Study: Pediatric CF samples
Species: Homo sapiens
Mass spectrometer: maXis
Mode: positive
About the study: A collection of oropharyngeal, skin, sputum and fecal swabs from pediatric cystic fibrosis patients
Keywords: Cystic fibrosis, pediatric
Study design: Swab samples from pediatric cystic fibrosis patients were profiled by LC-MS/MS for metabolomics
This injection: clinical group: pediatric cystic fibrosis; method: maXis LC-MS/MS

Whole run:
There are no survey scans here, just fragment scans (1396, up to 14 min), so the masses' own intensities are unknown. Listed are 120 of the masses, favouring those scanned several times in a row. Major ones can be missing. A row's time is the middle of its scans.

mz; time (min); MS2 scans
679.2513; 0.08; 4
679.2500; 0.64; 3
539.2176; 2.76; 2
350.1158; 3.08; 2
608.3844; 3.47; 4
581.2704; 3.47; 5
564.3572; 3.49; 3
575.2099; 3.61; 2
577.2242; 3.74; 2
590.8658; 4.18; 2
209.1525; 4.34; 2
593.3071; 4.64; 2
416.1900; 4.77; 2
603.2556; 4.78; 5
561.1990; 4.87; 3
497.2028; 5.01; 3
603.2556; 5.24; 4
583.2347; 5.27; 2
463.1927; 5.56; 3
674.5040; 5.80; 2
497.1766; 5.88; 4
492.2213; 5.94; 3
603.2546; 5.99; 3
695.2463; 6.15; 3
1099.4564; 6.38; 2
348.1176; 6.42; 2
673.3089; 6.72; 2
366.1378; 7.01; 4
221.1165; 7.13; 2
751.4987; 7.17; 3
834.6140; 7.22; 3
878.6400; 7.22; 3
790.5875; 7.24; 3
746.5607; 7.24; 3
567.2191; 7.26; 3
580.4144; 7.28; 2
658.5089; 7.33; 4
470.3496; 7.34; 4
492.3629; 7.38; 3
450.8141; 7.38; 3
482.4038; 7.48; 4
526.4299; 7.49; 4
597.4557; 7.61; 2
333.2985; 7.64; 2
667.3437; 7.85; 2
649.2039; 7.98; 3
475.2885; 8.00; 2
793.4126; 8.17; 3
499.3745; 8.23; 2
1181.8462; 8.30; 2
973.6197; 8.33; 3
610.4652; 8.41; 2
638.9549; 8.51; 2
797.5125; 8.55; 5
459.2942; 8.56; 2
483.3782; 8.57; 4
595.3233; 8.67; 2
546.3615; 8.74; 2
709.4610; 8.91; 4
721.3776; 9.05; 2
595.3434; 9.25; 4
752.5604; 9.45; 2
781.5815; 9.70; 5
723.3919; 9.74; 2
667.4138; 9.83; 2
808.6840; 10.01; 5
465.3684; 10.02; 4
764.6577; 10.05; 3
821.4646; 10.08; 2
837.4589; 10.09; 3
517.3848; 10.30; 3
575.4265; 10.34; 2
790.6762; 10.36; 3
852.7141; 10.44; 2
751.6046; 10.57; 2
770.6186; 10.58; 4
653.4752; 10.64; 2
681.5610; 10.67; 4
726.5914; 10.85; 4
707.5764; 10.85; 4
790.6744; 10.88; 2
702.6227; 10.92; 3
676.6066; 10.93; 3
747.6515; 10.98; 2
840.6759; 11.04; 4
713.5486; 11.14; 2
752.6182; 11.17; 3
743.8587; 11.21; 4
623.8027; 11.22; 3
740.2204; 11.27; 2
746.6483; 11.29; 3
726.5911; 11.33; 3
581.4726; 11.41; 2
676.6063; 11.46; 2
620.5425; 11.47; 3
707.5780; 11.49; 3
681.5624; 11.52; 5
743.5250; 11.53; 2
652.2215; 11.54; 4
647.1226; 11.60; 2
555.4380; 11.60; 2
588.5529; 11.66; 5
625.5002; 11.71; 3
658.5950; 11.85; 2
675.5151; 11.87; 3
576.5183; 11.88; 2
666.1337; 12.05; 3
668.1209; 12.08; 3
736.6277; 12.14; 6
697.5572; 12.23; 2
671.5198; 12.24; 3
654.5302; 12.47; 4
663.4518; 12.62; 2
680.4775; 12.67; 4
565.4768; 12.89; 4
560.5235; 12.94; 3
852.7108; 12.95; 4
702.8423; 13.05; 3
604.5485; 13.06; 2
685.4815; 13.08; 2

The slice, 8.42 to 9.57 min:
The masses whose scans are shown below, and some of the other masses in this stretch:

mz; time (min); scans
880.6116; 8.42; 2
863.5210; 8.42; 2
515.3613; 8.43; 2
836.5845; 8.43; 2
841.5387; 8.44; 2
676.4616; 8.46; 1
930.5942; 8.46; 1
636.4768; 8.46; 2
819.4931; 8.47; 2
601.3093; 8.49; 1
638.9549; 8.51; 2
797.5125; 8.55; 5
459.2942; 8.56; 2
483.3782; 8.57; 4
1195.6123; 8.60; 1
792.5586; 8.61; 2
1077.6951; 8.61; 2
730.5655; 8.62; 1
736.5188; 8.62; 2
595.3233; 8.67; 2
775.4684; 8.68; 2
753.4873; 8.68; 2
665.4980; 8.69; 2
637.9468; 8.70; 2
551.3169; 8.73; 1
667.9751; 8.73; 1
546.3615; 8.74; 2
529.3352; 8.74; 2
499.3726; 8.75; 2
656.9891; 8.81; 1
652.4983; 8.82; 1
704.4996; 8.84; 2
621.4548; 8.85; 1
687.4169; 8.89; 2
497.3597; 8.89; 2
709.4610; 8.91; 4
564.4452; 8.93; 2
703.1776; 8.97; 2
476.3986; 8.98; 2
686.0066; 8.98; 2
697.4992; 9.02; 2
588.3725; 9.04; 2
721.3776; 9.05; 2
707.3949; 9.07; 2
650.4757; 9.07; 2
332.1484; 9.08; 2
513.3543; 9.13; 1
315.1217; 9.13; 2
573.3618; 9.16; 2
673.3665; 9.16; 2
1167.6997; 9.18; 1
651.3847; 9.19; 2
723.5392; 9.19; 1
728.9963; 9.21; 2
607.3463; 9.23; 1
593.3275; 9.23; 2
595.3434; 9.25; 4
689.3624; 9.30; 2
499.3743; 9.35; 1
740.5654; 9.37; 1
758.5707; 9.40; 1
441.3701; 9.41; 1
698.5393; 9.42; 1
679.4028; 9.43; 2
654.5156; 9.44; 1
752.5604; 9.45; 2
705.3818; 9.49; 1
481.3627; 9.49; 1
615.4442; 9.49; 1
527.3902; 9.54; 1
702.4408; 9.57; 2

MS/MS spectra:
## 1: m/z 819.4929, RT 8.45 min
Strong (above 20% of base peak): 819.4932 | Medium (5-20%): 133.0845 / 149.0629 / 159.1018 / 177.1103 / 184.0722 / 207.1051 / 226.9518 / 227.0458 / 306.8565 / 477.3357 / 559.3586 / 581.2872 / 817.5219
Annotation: Low-mass fragments fit 159.1018 C8H15O3+. Formula: undetermined. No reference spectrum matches.

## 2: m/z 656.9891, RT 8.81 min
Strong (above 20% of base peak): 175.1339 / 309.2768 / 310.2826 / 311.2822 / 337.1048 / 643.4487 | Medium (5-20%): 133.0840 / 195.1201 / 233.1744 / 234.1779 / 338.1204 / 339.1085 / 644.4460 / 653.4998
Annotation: Formula: undetermined. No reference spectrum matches.

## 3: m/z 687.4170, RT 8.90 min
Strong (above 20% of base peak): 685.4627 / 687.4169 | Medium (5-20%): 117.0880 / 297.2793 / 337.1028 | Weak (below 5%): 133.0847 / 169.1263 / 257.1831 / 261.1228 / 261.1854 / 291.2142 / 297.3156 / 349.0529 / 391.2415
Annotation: Formula: undetermined. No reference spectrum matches.

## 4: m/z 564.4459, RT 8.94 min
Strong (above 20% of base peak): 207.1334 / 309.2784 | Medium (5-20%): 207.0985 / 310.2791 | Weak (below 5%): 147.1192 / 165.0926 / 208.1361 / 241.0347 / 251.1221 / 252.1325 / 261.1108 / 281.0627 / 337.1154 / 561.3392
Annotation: [M+NH4]+ of C30H58O8; a weak lead is CCCCCCCCC=CCCCCCCCC(=O)OCCOCCOCCOCCOCCOCCO or something close to it. Confidence 0.61.
Fragment ions: 309.2784 C20H37O2+

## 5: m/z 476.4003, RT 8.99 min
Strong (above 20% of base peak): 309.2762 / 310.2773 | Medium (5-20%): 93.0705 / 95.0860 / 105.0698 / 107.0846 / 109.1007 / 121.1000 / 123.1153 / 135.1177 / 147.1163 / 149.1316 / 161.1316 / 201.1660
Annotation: Low-mass fragments fit 161.1316 C12H17+, 149.1316 C11H17+, 147.1163 C11H15+, 121.1000 C9H13+, 109.1007 C8H13+, 107.0846 C8H11+, 105.0698 C8H9+, 95.0860 C7H11+. Formula: undetermined. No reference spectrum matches.

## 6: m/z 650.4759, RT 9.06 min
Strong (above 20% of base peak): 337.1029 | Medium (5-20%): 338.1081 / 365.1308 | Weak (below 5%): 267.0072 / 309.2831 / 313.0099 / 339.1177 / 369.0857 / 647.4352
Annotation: Best ion formula, uncertain: C34H69NO8P+. A better scan would help confirm this. Confidence 0.70.
Fragment ions: 337.1029 C13H22O8P+

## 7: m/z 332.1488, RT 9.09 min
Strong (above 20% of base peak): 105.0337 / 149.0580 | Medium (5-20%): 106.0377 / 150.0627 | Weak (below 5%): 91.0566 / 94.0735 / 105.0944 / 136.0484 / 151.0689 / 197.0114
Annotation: Ion formula C18H22NO5+; adduct and structure open. A better scan would help confirm this. Much of the strong signal is not assigned to this ion.

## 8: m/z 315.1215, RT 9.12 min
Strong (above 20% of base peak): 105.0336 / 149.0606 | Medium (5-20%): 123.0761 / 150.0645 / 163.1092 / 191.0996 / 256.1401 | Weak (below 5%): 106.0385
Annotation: [M+H]+ of C18H18O5; best candidate, uncertain: Diethylene glycol dibenzoate, O=C(OCCOCCOC(=O)c1ccccc1)c1ccccc1. Confidence 0.68. Likely class: Benzene and substituted derivatives. A better scan would help confirm this.
Possible structures for C18H18O5 [M+H]+ (probability): 68% Diethylene glycol dibenzoate, O=C(OCCOCCOC(=O)c1ccccc1)c1ccccc1 | 32% not listed
Fragment ions: 105.0336 C7H5O+

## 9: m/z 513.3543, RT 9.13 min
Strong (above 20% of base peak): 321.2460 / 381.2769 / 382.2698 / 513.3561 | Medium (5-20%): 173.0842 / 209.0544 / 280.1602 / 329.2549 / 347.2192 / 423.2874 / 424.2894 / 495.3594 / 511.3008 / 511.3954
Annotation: Best ion formula, uncertain: C32H49O5+. A better scan would help confirm this. Confidence 0.88.
Possible structures for C32H50O6 [M+H-H2O]+ (probability): 25% Alisol F 24-acetate, CC(=O)OC(C1CC(C)C2=C3CC(O)C4C5(C)CCC(=O)C(C)(C)C5CCC4(C)C3(C)CC2O1)C(C)(C)O | 75% not listed
Fragment ions: 513.3561 C32H49O5+ precursor | 423.2874 C28H39O3+ loss of C4H10O2 | 382.2698 C22H38O5+• | 381.2769 C26H37O2+ | 347.2192 C21H31O4+

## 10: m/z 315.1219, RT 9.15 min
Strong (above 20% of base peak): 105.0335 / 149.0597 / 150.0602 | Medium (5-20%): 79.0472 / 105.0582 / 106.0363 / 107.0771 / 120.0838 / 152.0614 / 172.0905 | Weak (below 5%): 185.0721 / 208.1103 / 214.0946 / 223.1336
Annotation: [M+H]+ of C18H18O5; best candidate, uncertain: Diethylene glycol dibenzoate, O=C(OCCOCCOC(=O)c1ccccc1)c1ccccc1. Confidence 0.68. Likely class: Benzene and substituted derivatives. A better scan would help confirm this.
Possible structures for C18H18O5 [M+H]+ (probability): 68% Diethylene glycol dibenzoate, O=C(OCCOCCOC(=O)c1ccccc1)c1ccccc1 | 32% not listed
Fragment ions: 149.0597 C9H9O2+ | 105.0335 C7H5O+

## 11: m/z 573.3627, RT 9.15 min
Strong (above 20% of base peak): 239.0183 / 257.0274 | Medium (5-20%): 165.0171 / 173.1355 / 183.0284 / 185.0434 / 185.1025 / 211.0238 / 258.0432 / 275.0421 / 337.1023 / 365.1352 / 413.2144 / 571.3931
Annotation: Best ion formula, uncertain: C30H53O10+. Confidence 0.57.
Fragment ions: 413.2144 C21H33O8+ | 257.0274 C10H9O8+ | 239.0183 C10H7O7+ | 211.0238 C9H7O6+ | 185.0434 C8H9O5+ | 183.0284 C8H7O5+ | 165.0171 C8H5O4+

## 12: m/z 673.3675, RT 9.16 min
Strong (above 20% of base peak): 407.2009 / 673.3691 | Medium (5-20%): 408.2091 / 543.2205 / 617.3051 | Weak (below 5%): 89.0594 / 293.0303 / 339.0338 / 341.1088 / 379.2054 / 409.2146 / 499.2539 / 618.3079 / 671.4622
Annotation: Mass differences fit C4H8 to 617.3051. Low-mass fragments fit 89.0594 C4H9O2+. Formula: undetermined. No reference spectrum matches.

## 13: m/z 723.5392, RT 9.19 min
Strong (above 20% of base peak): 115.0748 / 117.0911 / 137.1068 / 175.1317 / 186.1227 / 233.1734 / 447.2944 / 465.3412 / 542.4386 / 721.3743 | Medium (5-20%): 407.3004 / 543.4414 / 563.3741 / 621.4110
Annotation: Low-mass fragments fit 137.1068 C8H13N2+, 117.0911 C6H13O2+. Formula: undetermined. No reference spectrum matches.

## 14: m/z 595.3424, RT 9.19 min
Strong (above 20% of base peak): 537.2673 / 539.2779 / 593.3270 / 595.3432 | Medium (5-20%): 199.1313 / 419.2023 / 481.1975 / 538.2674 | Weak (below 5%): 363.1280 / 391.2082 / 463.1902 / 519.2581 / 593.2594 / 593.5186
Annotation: Best ion formula, uncertain: C30H52NaO10+.

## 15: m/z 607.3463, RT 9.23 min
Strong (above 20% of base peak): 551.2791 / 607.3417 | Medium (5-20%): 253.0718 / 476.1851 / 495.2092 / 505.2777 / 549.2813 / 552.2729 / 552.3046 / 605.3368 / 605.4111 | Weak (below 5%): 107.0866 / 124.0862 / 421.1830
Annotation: Low-mass fragments fit 124.0862 C6H10N3+. Formula: undetermined. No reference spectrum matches.

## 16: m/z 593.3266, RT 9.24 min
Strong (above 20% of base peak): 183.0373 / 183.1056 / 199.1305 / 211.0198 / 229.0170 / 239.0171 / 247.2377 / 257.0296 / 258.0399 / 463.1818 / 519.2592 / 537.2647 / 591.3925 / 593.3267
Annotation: Mass differences fit C4H8 to 537.2647. Formula: undetermined. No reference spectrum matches.

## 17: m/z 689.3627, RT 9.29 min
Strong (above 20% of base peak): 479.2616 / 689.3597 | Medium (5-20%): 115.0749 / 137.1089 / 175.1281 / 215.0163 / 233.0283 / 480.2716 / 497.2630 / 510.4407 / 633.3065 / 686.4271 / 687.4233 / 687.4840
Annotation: Formula: undetermined. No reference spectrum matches.

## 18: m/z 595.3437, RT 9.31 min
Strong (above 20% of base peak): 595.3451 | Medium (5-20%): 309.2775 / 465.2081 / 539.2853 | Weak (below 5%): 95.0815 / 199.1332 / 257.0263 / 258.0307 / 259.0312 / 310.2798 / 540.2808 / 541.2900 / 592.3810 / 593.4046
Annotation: Formula: undetermined. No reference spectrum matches.

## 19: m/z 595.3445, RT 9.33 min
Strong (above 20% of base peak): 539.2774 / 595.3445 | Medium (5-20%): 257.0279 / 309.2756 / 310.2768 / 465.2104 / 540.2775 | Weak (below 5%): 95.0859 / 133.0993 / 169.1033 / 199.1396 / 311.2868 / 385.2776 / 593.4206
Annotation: Low-mass fragments fit 95.0859 C7H11+. Formula: undetermined. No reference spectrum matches.

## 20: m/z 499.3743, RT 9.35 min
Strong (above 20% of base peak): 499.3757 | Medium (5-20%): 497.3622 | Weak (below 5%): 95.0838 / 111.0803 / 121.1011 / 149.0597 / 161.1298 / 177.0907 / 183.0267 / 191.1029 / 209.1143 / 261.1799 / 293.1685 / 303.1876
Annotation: Best ion formula, uncertain: C30H52NaO4+. A better scan would help confirm this.

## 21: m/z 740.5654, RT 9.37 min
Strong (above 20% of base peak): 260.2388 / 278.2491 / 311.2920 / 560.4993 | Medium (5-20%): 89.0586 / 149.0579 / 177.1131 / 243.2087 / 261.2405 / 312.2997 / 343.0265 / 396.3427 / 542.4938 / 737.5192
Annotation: Best ion formula, uncertain: C42H78NO9+. A better scan would help confirm this. Confidence 0.76.
Fragment ions: 542.4938 C36H64NO2+ | 311.2920 C20H39O2+

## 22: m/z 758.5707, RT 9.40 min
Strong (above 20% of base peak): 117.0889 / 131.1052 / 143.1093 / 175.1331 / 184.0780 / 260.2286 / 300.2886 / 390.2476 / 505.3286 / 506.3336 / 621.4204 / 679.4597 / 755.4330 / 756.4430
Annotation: Ion formula C42H81NO8P+; adduct and structure open. A better scan would help confirm this.

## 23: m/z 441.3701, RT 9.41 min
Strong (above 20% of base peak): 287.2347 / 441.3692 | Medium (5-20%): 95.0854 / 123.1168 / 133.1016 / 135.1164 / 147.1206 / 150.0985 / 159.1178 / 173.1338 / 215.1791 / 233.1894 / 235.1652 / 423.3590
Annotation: Ion formula C30H49O2+; adduct and structure open.

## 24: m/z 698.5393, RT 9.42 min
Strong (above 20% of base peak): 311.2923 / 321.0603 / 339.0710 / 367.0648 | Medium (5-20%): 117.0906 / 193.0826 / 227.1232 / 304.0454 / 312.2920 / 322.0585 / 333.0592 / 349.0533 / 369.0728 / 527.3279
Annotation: C36H76NO11+; most likely C36H72O11 as [M+NH4]+. No structure assigned.

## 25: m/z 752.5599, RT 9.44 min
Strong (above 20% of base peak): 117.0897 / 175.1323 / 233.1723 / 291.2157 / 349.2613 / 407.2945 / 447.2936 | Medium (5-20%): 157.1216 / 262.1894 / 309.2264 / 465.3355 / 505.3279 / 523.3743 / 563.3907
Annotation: Best ion formula, uncertain: C43H79NO7P+. A better scan would help confirm this.

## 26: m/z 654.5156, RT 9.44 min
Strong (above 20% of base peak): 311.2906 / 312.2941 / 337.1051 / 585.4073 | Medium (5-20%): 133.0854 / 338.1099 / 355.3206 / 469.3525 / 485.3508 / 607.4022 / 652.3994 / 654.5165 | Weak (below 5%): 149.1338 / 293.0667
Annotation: Best ion formula, uncertain: C34H72NO10+. A better scan would help confirm this. Much of the strong signal is not assigned to this ion.

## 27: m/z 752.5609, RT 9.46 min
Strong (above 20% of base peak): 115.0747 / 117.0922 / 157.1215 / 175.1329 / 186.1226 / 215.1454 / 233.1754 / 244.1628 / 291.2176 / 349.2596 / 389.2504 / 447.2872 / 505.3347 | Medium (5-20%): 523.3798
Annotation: Best ion formula, uncertain: C43H79NO7P+. A better scan would help confirm this.

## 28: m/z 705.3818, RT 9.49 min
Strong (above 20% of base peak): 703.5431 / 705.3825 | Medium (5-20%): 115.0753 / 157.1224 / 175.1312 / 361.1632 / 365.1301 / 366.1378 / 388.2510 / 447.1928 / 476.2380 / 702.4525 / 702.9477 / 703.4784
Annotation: Best ion formula, uncertain: C36H58NaO12+. A better scan would help confirm this.

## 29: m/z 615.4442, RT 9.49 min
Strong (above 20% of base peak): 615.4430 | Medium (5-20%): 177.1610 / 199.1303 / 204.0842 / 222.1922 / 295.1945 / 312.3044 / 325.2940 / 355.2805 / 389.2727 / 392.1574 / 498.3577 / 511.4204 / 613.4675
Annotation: Best ion formula, uncertain: C32H64NaO9+. This ion alone may not settle the call.

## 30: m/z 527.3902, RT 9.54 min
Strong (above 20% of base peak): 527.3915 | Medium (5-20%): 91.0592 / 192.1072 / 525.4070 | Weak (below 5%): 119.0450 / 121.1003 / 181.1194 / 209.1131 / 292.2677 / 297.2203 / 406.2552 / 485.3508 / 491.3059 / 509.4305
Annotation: Ion formula C28H56NaO7+; adduct and structure open. This ion alone may not settle the call.

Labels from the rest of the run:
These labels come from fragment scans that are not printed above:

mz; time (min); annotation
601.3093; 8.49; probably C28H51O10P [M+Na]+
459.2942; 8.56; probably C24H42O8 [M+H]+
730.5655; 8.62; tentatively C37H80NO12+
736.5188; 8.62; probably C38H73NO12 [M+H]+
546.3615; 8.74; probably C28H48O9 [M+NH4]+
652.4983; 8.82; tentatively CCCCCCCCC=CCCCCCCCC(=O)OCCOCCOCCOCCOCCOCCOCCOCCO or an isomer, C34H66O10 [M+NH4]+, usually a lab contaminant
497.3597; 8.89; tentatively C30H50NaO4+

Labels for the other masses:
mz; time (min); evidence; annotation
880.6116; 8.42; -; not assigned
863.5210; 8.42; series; probably a PEG-type polymer or detergent, in a series with steps of C2H4O
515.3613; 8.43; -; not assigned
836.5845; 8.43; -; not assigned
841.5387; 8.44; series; probably a PEG-type polymer or detergent, in a series with steps of C2H4O
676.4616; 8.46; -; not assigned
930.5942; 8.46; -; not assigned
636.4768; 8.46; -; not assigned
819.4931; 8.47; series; probably a PEG-type polymer or detergent, in a series with steps of C2H4O
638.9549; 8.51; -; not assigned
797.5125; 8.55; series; probably a PEG-type polymer or detergent, in a series with steps of C2H4O
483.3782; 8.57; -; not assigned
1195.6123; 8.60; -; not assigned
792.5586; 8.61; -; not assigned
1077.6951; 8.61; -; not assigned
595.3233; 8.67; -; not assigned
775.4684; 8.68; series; probably a PEG-type polymer or detergent, in a series with steps of C2H4O
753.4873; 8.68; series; probably a PEG-type polymer or detergent, in a series with steps of C2H4O
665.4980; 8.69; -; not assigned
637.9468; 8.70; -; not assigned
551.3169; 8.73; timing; probably [M+Na]+ of the molecule that gives 546.3615 (C28H48O9)
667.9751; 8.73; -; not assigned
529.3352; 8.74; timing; probably [M+H]+ of the molecule that gives 546.3615 (C28H48O9)
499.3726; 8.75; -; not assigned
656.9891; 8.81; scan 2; not assigned
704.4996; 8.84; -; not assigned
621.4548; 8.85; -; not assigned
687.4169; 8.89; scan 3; not assigned
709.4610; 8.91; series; probably a PEG-type polymer or detergent, in a series with steps of C2H4O
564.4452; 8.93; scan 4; tentatively CCCCCCCCC=CCCCCCCCC(=O)OCCOCCOCCOCCOCCOCCO or an isomer, C30H58O8 [M+NH4]+, usually a lab contaminant
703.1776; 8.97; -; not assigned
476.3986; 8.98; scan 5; not assigned
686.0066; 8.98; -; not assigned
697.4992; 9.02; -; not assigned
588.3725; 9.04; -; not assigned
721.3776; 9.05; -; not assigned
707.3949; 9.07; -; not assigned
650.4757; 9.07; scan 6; tentatively C34H69NO8P+
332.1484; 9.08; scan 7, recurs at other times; probably C18H22NO5+ (the spectrum may be mixed) (perhaps background, or a peak's tail)
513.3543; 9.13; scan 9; tentatively C32H49O5+
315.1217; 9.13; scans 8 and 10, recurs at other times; tentatively Diethylene glycol dibenzoate, C18H18O5 [M+H]+, usually a lab contaminant (perhaps background, or a peak's tail)
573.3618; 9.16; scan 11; tentatively C30H53O10+
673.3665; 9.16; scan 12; not assigned
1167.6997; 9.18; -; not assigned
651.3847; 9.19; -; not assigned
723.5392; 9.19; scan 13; not assigned
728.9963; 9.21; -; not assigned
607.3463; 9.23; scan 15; not assigned
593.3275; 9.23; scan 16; not assigned
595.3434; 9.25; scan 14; tentatively C30H52NaO10+
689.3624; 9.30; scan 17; not assigned
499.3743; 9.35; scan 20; tentatively C30H52NaO4+
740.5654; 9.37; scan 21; tentatively C42H78NO9+
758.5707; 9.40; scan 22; probably C42H81NO8P+
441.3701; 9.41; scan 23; probably C30H49O2+
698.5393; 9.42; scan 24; probably C36H72O11 [M+NH4]+
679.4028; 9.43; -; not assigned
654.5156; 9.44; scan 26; tentatively C34H72NO10+ (the spectrum may be mixed)
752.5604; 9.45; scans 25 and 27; tentatively C43H79NO7P+
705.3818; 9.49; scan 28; tentatively C36H58NaO12+
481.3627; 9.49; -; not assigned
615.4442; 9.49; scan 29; tentatively C32H64NaO9+
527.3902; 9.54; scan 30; probably C28H56NaO7+
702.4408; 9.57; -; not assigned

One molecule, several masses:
- At 8.74 min, 3 masses probably come from one molecule, C28H48O9: 546.3615 [M+NH4]+, 529.3352 [M+H]+ and 551.3169 [M+Na]+.